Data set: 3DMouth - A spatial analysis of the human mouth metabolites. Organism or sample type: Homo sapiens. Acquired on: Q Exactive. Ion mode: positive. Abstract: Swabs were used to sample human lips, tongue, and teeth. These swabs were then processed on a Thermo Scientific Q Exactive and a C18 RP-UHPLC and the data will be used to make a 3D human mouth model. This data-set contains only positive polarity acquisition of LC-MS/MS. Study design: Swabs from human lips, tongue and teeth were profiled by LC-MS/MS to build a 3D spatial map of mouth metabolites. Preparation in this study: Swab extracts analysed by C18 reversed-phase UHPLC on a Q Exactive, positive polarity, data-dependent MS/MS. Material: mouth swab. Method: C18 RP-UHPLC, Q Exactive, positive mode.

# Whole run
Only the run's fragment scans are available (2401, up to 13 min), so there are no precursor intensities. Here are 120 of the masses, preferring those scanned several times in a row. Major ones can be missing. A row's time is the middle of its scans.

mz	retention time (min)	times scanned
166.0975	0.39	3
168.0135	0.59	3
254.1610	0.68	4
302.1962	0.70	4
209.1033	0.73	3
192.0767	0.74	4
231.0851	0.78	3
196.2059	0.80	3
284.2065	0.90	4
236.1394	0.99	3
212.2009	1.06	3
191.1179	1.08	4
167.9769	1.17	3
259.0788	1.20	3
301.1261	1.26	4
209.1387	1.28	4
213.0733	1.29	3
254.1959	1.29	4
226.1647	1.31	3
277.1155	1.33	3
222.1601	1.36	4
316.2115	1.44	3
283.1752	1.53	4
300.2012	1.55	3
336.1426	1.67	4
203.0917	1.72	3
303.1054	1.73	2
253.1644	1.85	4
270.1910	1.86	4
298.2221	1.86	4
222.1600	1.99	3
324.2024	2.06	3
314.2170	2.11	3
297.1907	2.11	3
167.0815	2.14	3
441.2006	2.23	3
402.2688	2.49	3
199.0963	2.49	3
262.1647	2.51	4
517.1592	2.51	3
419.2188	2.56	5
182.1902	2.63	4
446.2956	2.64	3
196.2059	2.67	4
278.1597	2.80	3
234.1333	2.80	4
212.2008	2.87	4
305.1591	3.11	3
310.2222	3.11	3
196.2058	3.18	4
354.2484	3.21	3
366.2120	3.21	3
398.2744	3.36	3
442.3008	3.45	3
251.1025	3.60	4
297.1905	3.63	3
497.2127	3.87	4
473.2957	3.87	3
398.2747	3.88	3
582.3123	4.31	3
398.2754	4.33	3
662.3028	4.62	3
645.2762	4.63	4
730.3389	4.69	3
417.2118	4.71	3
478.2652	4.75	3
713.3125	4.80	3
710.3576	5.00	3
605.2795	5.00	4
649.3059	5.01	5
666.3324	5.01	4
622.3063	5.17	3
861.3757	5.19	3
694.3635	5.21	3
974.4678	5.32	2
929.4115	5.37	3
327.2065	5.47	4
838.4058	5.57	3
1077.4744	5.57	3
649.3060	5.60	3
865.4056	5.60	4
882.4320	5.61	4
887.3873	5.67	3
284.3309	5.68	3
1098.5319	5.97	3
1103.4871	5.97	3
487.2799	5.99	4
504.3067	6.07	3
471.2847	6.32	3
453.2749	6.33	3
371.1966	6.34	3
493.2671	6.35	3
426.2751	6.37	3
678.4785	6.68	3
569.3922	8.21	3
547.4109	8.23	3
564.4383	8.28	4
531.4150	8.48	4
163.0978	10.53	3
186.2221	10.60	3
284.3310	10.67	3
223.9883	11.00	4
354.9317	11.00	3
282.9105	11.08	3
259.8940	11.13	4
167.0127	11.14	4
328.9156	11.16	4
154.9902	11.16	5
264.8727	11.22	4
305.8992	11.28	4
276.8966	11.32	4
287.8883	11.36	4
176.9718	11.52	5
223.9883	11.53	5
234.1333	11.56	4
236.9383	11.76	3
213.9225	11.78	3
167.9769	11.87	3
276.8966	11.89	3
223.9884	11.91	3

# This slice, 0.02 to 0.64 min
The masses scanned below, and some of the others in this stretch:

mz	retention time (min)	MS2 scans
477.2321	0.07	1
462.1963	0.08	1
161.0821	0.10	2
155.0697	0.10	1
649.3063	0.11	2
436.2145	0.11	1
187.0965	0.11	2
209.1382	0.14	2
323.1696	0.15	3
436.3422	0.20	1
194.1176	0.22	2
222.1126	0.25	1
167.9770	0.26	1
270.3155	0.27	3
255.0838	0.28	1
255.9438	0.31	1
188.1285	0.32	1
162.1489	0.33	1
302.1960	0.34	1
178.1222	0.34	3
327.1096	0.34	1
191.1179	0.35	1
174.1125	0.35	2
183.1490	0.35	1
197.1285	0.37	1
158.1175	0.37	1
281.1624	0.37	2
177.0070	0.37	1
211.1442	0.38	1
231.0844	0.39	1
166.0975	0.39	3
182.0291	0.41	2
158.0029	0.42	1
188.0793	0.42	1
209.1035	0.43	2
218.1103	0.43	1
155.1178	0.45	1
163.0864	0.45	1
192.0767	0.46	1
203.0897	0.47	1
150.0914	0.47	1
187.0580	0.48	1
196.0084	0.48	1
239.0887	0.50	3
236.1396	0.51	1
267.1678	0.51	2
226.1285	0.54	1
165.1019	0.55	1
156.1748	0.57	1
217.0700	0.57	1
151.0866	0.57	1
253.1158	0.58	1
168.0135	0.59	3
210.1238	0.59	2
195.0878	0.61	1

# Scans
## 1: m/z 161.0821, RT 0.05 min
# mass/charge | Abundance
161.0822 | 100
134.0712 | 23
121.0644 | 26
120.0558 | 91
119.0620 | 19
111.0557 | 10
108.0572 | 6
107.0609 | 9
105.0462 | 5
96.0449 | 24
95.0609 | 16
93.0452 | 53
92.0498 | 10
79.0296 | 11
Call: Composition C8H9N4+; not identified further. Confidence 1.00.
Peak assignments:
79.0296 C4H3N2+ loss of C4H6N2
92.0498 C6H6N+ loss of C2H3N3
93.0452 C5H5N2+ loss of C3H4N2
95.0609 C5H7N2+ loss of C3H2N2
105.0462 C6H5N2+ loss of C2H4N2
107.0609 C6H7N2+ loss of C2H2N2
108.0572 C5H6N3+ loss of C3H3N
119.0620 C7H7N2+ loss of CH2N2
120.0558 C6H6N3+ loss of C2H3N
134.0712 C7H8N3+ loss of HCN
161.0822 C8H9N4+ precursor

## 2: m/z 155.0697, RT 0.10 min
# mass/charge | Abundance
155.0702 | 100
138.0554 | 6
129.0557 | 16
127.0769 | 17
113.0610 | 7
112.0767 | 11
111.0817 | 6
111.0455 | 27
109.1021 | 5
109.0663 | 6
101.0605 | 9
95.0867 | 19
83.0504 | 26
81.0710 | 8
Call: Composition C8H11O3+; not identified further. Possibly formed in the source. Confidence 0.92.
Peak assignments:
81.0710 C6H9+ loss of C2H2O3
83.0504 C5H7O+ loss of C3H4O2
101.0605 C5H9O2+ loss of C3H2O
109.0663 C7H9O+ loss of CH2O2
111.0455 C6H7O2+ loss of C2H4O
111.0817 C7H11O+ loss of CO2
113.0610 C6H9O2+ loss of C2H2O
127.0769 C7H11O2+ loss of CO
129.0557 C6H9O3+ loss of C2H2

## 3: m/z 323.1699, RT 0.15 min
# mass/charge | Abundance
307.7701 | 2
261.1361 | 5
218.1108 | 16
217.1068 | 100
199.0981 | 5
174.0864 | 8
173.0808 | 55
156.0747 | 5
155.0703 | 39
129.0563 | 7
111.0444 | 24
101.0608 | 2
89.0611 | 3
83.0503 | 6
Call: Composition C14H27O8+; not identified further. Confidence 0.98.
Peak assignments:
83.0503 C5H7O+
111.0444 C6H7O2+
129.0563 C6H9O3+
173.0808 C8H13O4+
217.1068 C10H17O5+
261.1361 C12H21O6+ loss of C2H6O2

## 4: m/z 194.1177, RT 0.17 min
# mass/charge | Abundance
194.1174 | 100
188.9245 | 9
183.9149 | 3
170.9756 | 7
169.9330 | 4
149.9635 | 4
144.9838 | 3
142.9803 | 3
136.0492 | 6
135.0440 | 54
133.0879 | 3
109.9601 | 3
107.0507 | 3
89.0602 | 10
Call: Composition C11H16NO2+; not identified further. Confidence 0.99.
Peak assignments:
107.0507 C7H7O+ loss of C4H9NO
135.0440 C8H7O2+ loss of C3H9N
194.1174 C11H16NO2+ precursor

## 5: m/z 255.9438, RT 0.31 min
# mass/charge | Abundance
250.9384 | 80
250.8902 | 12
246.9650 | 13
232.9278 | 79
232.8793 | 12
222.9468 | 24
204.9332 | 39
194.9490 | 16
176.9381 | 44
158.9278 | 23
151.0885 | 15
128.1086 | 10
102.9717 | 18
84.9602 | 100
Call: Likely inorganic or metal-containing ion. Confidence 0.80.

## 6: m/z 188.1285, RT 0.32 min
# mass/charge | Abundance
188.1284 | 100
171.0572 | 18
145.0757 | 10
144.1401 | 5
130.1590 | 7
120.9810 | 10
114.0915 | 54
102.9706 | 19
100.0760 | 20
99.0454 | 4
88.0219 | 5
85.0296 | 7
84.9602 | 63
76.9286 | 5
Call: Best ion formula, uncertain: C9H18NO3+.

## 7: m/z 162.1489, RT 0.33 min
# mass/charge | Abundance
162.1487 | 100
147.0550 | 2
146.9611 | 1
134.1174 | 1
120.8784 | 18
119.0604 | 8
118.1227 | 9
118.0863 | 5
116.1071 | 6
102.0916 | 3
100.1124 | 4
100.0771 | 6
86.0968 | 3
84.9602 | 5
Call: Composition C8H20NO2+; not identified further. Confidence 0.97.
Peak assignments:
86.0968 C5H12N+ loss of C3H8O2
100.0771 C5H10NO+
100.1124 C6H14N+ loss of C2H6O2
102.0916 C5H12NO+ loss of C3H8O
116.1071 C6H14NO+ loss of C2H6O
118.0863 C5H12NO2+ loss of C3H8
118.1227 C6H16NO+ loss of C2H4O
134.1174 C6H16NO2+ loss of C2H4
162.1487 C8H20NO2+ precursor

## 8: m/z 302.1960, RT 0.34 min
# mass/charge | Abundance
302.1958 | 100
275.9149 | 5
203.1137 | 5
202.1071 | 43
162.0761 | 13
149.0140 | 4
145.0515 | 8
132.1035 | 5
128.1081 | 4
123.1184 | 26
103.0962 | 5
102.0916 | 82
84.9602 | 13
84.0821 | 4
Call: [M+H]+ of C15H27NO5; a weak lead is CC1(C)CC(OC(=O)CCC(=O)O)CC(C)(C)N1CCO or something close to it. Confidence 0.50.
Peak assignments:
84.0821 C5H10N+
102.0916 C5H12NO+
123.1184 C9H15+
128.1081 C7H14NO+
132.1035 C6H14NO2+
145.0515 C6H9O4+
162.0761 C6H12NO4+
202.1071 C9H16NO4+
302.1958 C15H28NO5+ precursor

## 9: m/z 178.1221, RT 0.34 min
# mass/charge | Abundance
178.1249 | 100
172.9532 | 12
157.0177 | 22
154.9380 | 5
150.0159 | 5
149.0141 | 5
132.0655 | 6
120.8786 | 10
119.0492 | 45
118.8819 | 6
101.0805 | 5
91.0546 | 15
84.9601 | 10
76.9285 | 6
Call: Best ion formula, uncertain: C11H16NO+.

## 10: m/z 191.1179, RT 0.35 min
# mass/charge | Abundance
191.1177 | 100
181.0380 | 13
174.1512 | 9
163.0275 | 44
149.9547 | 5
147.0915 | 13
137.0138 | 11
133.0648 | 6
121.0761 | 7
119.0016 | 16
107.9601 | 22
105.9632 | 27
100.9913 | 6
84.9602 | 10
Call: Best ion formula, uncertain: C11H15N2O+. Some main peaks are unassigned, so the spectrum may be mixed.

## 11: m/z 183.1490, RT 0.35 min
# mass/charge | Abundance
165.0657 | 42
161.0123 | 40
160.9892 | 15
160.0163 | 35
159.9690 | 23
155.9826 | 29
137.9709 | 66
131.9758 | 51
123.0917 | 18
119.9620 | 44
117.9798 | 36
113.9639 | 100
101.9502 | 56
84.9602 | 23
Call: Composition C10H19N2O+; not identified further. A better scan would help confirm this. Some main peaks are unassigned, so the spectrum may be mixed.

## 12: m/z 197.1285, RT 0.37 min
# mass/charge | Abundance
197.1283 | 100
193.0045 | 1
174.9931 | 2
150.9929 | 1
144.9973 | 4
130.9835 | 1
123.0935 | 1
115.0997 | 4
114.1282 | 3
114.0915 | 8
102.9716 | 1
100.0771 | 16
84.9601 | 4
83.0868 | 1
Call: Composition C10H17N2O2+; not identified further. Confidence 0.98.
Peak assignments:
83.0868 C6H11+
100.0771 C5H10NO+ loss of C5H7NO
114.0915 C6H12NO+ loss of C4H5NO
114.1282 C7H16N+ loss of C3HNO2
123.0935 C7H11N2+ loss of C3H6O2
197.1283 C10H17N2O2+ precursor

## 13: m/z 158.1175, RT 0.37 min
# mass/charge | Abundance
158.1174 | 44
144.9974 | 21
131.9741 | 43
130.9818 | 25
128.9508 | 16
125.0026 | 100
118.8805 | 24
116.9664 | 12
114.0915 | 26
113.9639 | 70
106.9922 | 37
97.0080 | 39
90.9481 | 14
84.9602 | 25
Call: Composition C8H16NO2+; not identified further. A better scan would help confirm this. Some main peaks are unassigned, so the spectrum may be mixed.

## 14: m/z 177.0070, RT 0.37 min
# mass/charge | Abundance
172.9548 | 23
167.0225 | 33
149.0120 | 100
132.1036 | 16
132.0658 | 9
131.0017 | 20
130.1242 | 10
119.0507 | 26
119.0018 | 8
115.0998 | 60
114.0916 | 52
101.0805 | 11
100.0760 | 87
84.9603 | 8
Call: Likely metal adduct ion. A better scan would help confirm this. Confidence 0.86.

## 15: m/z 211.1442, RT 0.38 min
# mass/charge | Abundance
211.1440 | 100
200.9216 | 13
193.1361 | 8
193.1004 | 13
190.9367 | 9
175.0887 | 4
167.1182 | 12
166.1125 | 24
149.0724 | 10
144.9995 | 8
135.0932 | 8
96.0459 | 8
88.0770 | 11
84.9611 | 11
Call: Best ion formula, uncertain: C11H19N2O2+. Confidence 0.81.
Ranked candidates for C11H18N2O2 [M+H]+:
2-[3-(2-hydroxyethylamino)-2-methylanilino]ethanol, Cc1c(NCCO)cccc1NCCO, p=20%
Nc1cccc(N(CCO)CCCO)c1 (in silico), p=3%
CCN(CCO)c1ccc(N)c(CO)c1 (in silico), p=3%
something else, p=74%
Peak assignments:
88.0770 C4H10NO+
96.0459 C5H6NO+
135.0932 C8H11N2+ loss of C3H8O2
149.0724 C8H9N2O+
167.1182 C9H15N2O+ loss of C2H4O
193.1361 C11H17N2O+ loss of H2O
211.1440 C11H19N2O2+ precursor

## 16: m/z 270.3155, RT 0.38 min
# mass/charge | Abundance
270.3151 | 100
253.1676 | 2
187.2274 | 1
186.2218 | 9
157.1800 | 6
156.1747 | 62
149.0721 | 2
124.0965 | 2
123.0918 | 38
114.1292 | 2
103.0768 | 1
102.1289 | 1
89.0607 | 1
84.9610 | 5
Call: Best ion formula, uncertain: C18H40N+. Confidence 0.60.
Ranked candidates for C18H40N [M]+:
dihexyl(dipropyl)azanium, CCCCCC[N+](CCC)(CCC)CCCCCC, p=27%
something else, p=73%
Peak assignments:
156.1747 C10H22N+
186.2218 C12H28N+ loss of C6H12
270.3151 C18H40N+ precursor

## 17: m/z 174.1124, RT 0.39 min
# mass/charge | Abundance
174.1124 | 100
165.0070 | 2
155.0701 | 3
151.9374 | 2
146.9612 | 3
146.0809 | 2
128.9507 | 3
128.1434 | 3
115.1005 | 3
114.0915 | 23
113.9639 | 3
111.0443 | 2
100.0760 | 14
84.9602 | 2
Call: Likely formula C8H15NO3 ([M+H]+, ion C8H16NO3+). Confidence 0.85.
Peak assignments:
100.0760 C5H10NO+ loss of C3H6O2
111.0443 C6H7O2+
114.0915 C6H12NO+ loss of C2H4O2
146.0809 C6H12NO3+ loss of C2H4
174.1124 C8H16NO3+ precursor

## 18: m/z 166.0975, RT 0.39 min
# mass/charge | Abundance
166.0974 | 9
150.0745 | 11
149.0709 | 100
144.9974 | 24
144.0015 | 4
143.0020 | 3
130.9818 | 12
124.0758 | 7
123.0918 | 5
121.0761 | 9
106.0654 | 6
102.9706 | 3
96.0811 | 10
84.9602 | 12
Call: Likely formula C8H11N3O ([M+H]+, ion C8H12N3O+). Confidence 0.94.
Ranked candidates for C8H11N3O [M+H]+:
(3-amino-4-methylphenyl)urea, Cc1ccc(NC(N)=O)cc1N, p=17%
(5-amino-2-methylphenyl)urea, Cc1ccc(N)cc1NC(N)=O, p=3%
something else, p=80%
Peak assignments:
96.0811 C6H10N+ loss of C2H2N2O
106.0654 C7H8N+ loss of CH4N2O
121.0761 C7H9N2+ loss of CH3NO
123.0918 C7H11N2+ loss of HNCO
124.0758 C7H10NO+ loss of CH2N2
149.0709 C8H9N2O+ loss of NH3
166.0974 C8H12N3O+ precursor

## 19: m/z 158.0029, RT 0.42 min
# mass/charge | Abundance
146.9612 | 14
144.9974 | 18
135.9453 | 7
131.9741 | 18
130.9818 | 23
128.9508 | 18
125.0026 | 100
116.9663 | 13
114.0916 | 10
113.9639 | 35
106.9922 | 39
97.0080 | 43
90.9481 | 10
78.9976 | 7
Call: Likely inorganic or metal-containing ion. Confidence 0.80.

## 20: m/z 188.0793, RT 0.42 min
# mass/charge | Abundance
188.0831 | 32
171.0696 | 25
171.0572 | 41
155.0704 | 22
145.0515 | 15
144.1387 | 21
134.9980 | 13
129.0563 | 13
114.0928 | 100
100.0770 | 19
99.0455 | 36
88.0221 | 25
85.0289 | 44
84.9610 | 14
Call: Elutes with scan 18, and the two masses fit one molecule, C8H11N3O, as [M+H]+ there and [M+Na]+ here. The ion is then C8H11N3NaO+.

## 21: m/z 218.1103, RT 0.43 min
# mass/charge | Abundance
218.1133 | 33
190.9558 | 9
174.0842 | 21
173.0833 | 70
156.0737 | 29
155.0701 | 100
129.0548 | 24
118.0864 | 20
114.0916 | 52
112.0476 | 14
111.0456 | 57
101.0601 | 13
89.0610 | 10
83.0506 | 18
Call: Tentatively Lactone G (AA-DEG), O=C1CCCCC(=O)OCCOCCO1 (C10H16O5, [M+H]+). The selected precursor is its M+1 isotope peak. Confidence 0.58.

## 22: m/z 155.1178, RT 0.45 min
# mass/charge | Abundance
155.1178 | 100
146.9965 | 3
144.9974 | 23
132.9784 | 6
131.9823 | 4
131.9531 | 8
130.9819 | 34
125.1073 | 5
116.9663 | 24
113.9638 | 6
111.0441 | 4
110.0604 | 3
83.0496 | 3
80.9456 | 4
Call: Likely formula C8H14N2O ([M+H]+, ion C8H15N2O+).

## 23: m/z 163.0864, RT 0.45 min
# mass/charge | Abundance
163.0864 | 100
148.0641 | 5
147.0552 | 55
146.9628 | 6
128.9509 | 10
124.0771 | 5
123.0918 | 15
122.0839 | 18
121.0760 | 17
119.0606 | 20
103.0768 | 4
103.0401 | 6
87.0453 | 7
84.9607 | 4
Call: Composition C9H11N2O+; not identified further. Confidence 0.99.
Peak assignments:
119.0606 C7H7N2+ loss of C2H4O
121.0760 C7H9N2+ loss of C2H2O
124.0771 C7H10NO+ loss of C2HN
147.0552 C8H7N2O+ loss of CH4
163.0864 C9H11N2O+ precursor

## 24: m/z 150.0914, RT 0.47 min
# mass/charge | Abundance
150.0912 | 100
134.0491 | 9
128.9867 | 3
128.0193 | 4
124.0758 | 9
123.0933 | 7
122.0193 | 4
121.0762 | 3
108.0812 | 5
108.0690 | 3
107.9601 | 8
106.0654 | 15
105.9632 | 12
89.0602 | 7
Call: Likely formula C9H11NO ([M+H]+, ion C9H12NO+).

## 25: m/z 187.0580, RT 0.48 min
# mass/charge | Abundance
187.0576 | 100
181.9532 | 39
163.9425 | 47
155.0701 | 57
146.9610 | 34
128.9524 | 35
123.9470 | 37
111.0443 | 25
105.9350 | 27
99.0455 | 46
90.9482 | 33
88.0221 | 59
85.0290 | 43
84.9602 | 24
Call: Best ion formula, uncertain: C6H12NaO5+. A better scan would help confirm this. Some main peaks are unassigned, so the spectrum may be mixed.

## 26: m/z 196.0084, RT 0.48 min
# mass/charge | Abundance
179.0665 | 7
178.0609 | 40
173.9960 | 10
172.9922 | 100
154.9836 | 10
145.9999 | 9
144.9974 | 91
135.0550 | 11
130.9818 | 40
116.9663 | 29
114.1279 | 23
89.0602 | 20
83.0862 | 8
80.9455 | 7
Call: Likely inorganic or metal-containing ion. A better scan would help confirm this. Confidence 0.78.

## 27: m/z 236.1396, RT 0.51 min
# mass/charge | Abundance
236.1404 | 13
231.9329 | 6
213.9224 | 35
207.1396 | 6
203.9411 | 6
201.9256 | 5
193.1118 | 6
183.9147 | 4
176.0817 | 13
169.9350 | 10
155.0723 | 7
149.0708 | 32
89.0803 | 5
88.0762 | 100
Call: Likely formula C12H17N3O2 ([M+H]+, ion C12H18N3O2+). Confidence 0.95.
Ranked candidates for C12H17N3O2 [M+H]+:
N-(3-amino-4-methylphenyl)morpholine-4-carboxamide, Cc1ccc(NC(=O)N2CCOCC2)cc1N, p=23%
N-(5-amino-2-methylphenyl)morpholine-4-carboxamide, Cc1ccc(N)cc1NC(=O)N1CCOCC1, p=5%
something else, p=72%
Peak assignments:
88.0762 C4H10NO+
149.0708 C8H9N2O+ loss of C4H9NO
176.0817 C9H10N3O+ loss of C3H8O
236.1404 C12H18N3O2+ precursor

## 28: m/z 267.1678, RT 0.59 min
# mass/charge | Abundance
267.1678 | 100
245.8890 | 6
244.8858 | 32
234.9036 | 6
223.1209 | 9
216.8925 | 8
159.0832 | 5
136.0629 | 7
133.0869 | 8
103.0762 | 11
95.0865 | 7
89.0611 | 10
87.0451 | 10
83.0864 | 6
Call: Small ions: 95.0865 C7H11+, 89.0611 C4H9O2+, 87.0451 C4H7O2+, 83.0864 C6H11+. Often a marker: 89.0611 (polyethylene glycol unit); isomers are possible.

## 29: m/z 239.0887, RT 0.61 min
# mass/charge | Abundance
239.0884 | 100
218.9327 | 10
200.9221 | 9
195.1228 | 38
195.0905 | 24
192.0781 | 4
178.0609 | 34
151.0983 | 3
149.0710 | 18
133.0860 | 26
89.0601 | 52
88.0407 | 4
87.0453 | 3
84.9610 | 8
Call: Tentatively Lactone G (AA-DEG), O=C1CCCCC(=O)OCCOCCO1 (C10H16O5, [M+Na]+). Another ion of the same compound would help confirm this. Confidence 0.58.
Peak assignments:
87.0453 C4H7O2+
89.0601 C4H9O2+
151.0983 C6H15O4+ loss of C4HNaO
239.0884 C10H16NaO5+ precursor

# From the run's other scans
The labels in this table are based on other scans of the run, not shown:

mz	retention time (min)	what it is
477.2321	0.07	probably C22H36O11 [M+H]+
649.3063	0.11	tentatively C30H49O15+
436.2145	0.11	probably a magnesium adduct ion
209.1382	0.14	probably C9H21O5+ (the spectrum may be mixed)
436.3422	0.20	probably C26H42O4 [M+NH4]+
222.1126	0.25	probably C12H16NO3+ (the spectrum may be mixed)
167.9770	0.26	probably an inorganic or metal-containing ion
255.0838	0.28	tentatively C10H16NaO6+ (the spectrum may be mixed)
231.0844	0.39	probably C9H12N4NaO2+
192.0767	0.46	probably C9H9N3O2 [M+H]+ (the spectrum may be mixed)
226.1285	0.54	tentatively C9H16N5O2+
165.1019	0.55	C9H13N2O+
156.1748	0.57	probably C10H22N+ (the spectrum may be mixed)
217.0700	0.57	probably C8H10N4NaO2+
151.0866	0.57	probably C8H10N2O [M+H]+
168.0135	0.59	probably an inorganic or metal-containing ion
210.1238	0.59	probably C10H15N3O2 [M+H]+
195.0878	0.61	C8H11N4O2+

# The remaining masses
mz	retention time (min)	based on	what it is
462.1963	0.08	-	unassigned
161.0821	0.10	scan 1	C8H9N4+
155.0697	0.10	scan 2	C8H11O3+
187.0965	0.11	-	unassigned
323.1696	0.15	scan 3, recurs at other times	C14H27O8+ (perhaps background, or a peak's tail)
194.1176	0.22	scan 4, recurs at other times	C11H16NO2+ (perhaps background, or a peak's tail)
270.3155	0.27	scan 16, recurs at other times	tentatively C18H40N+ (perhaps background, or a peak's tail)
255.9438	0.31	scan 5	probably an inorganic or metal-containing ion
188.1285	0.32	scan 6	tentatively C9H18NO3+
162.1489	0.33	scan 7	C8H20NO2+
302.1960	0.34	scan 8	tentatively CC1(C)CC(OC(=O)CCC(=O)O)CC(C)(C)N1CCO or an isomer, C15H27NO5 [M+H]+, usually a lab contaminant
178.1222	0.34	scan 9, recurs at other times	tentatively C11H16NO+ (perhaps background, or a peak's tail)
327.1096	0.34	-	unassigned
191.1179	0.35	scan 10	tentatively C11H15N2O+ (the spectrum may be mixed)
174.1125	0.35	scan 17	probably C8H15NO3 [M+H]+
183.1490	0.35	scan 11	probably C10H19N2O+ (the spectrum may be mixed)
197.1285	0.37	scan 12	C10H17N2O2+
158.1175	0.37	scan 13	probably C8H16NO2+ (the spectrum may be mixed)
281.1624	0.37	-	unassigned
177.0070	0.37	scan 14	probably a metal adduct ion
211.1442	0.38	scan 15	tentatively C11H19N2O2+
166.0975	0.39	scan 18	probably C8H11N3O [M+H]+
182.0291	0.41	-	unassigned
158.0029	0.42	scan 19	probably an inorganic or metal-containing ion
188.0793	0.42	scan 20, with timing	probably [M+Na]+ of the molecule that gives 166.0975 (C8H11N3O)
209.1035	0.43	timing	probably [M+NH4]+ of the molecule that gives 192.0767 (C9H9N3O2)
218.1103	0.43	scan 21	perhaps an isotope peak of C10H17O5+
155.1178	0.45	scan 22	probably C8H14N2O [M+H]+
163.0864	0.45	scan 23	C9H11N2O+
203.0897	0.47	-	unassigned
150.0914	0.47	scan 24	probably C9H11NO [M+H]+
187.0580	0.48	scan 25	tentatively C6H12NaO5+ (the spectrum may be mixed)
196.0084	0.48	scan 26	probably an inorganic or metal-containing ion
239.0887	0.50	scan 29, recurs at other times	tentatively Lactone G (AA-DEG), C10H16O5 [M+Na]+, usually a lab contaminant (perhaps background, or a peak's tail)
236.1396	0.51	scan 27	probably C12H17N3O2 [M+H]+
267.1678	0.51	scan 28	unassigned
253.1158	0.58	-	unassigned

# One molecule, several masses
- At 0.39 min, 2 masses probably come from one molecule, C8H11N3O: 166.0975 [M+H]+ and 188.0793 [M+Na]+.
- At 0.46 min, 2 masses probably come from one molecule, C9H9N3O2: 192.0767 [M+H]+ and 209.1035 [M+NH4]+.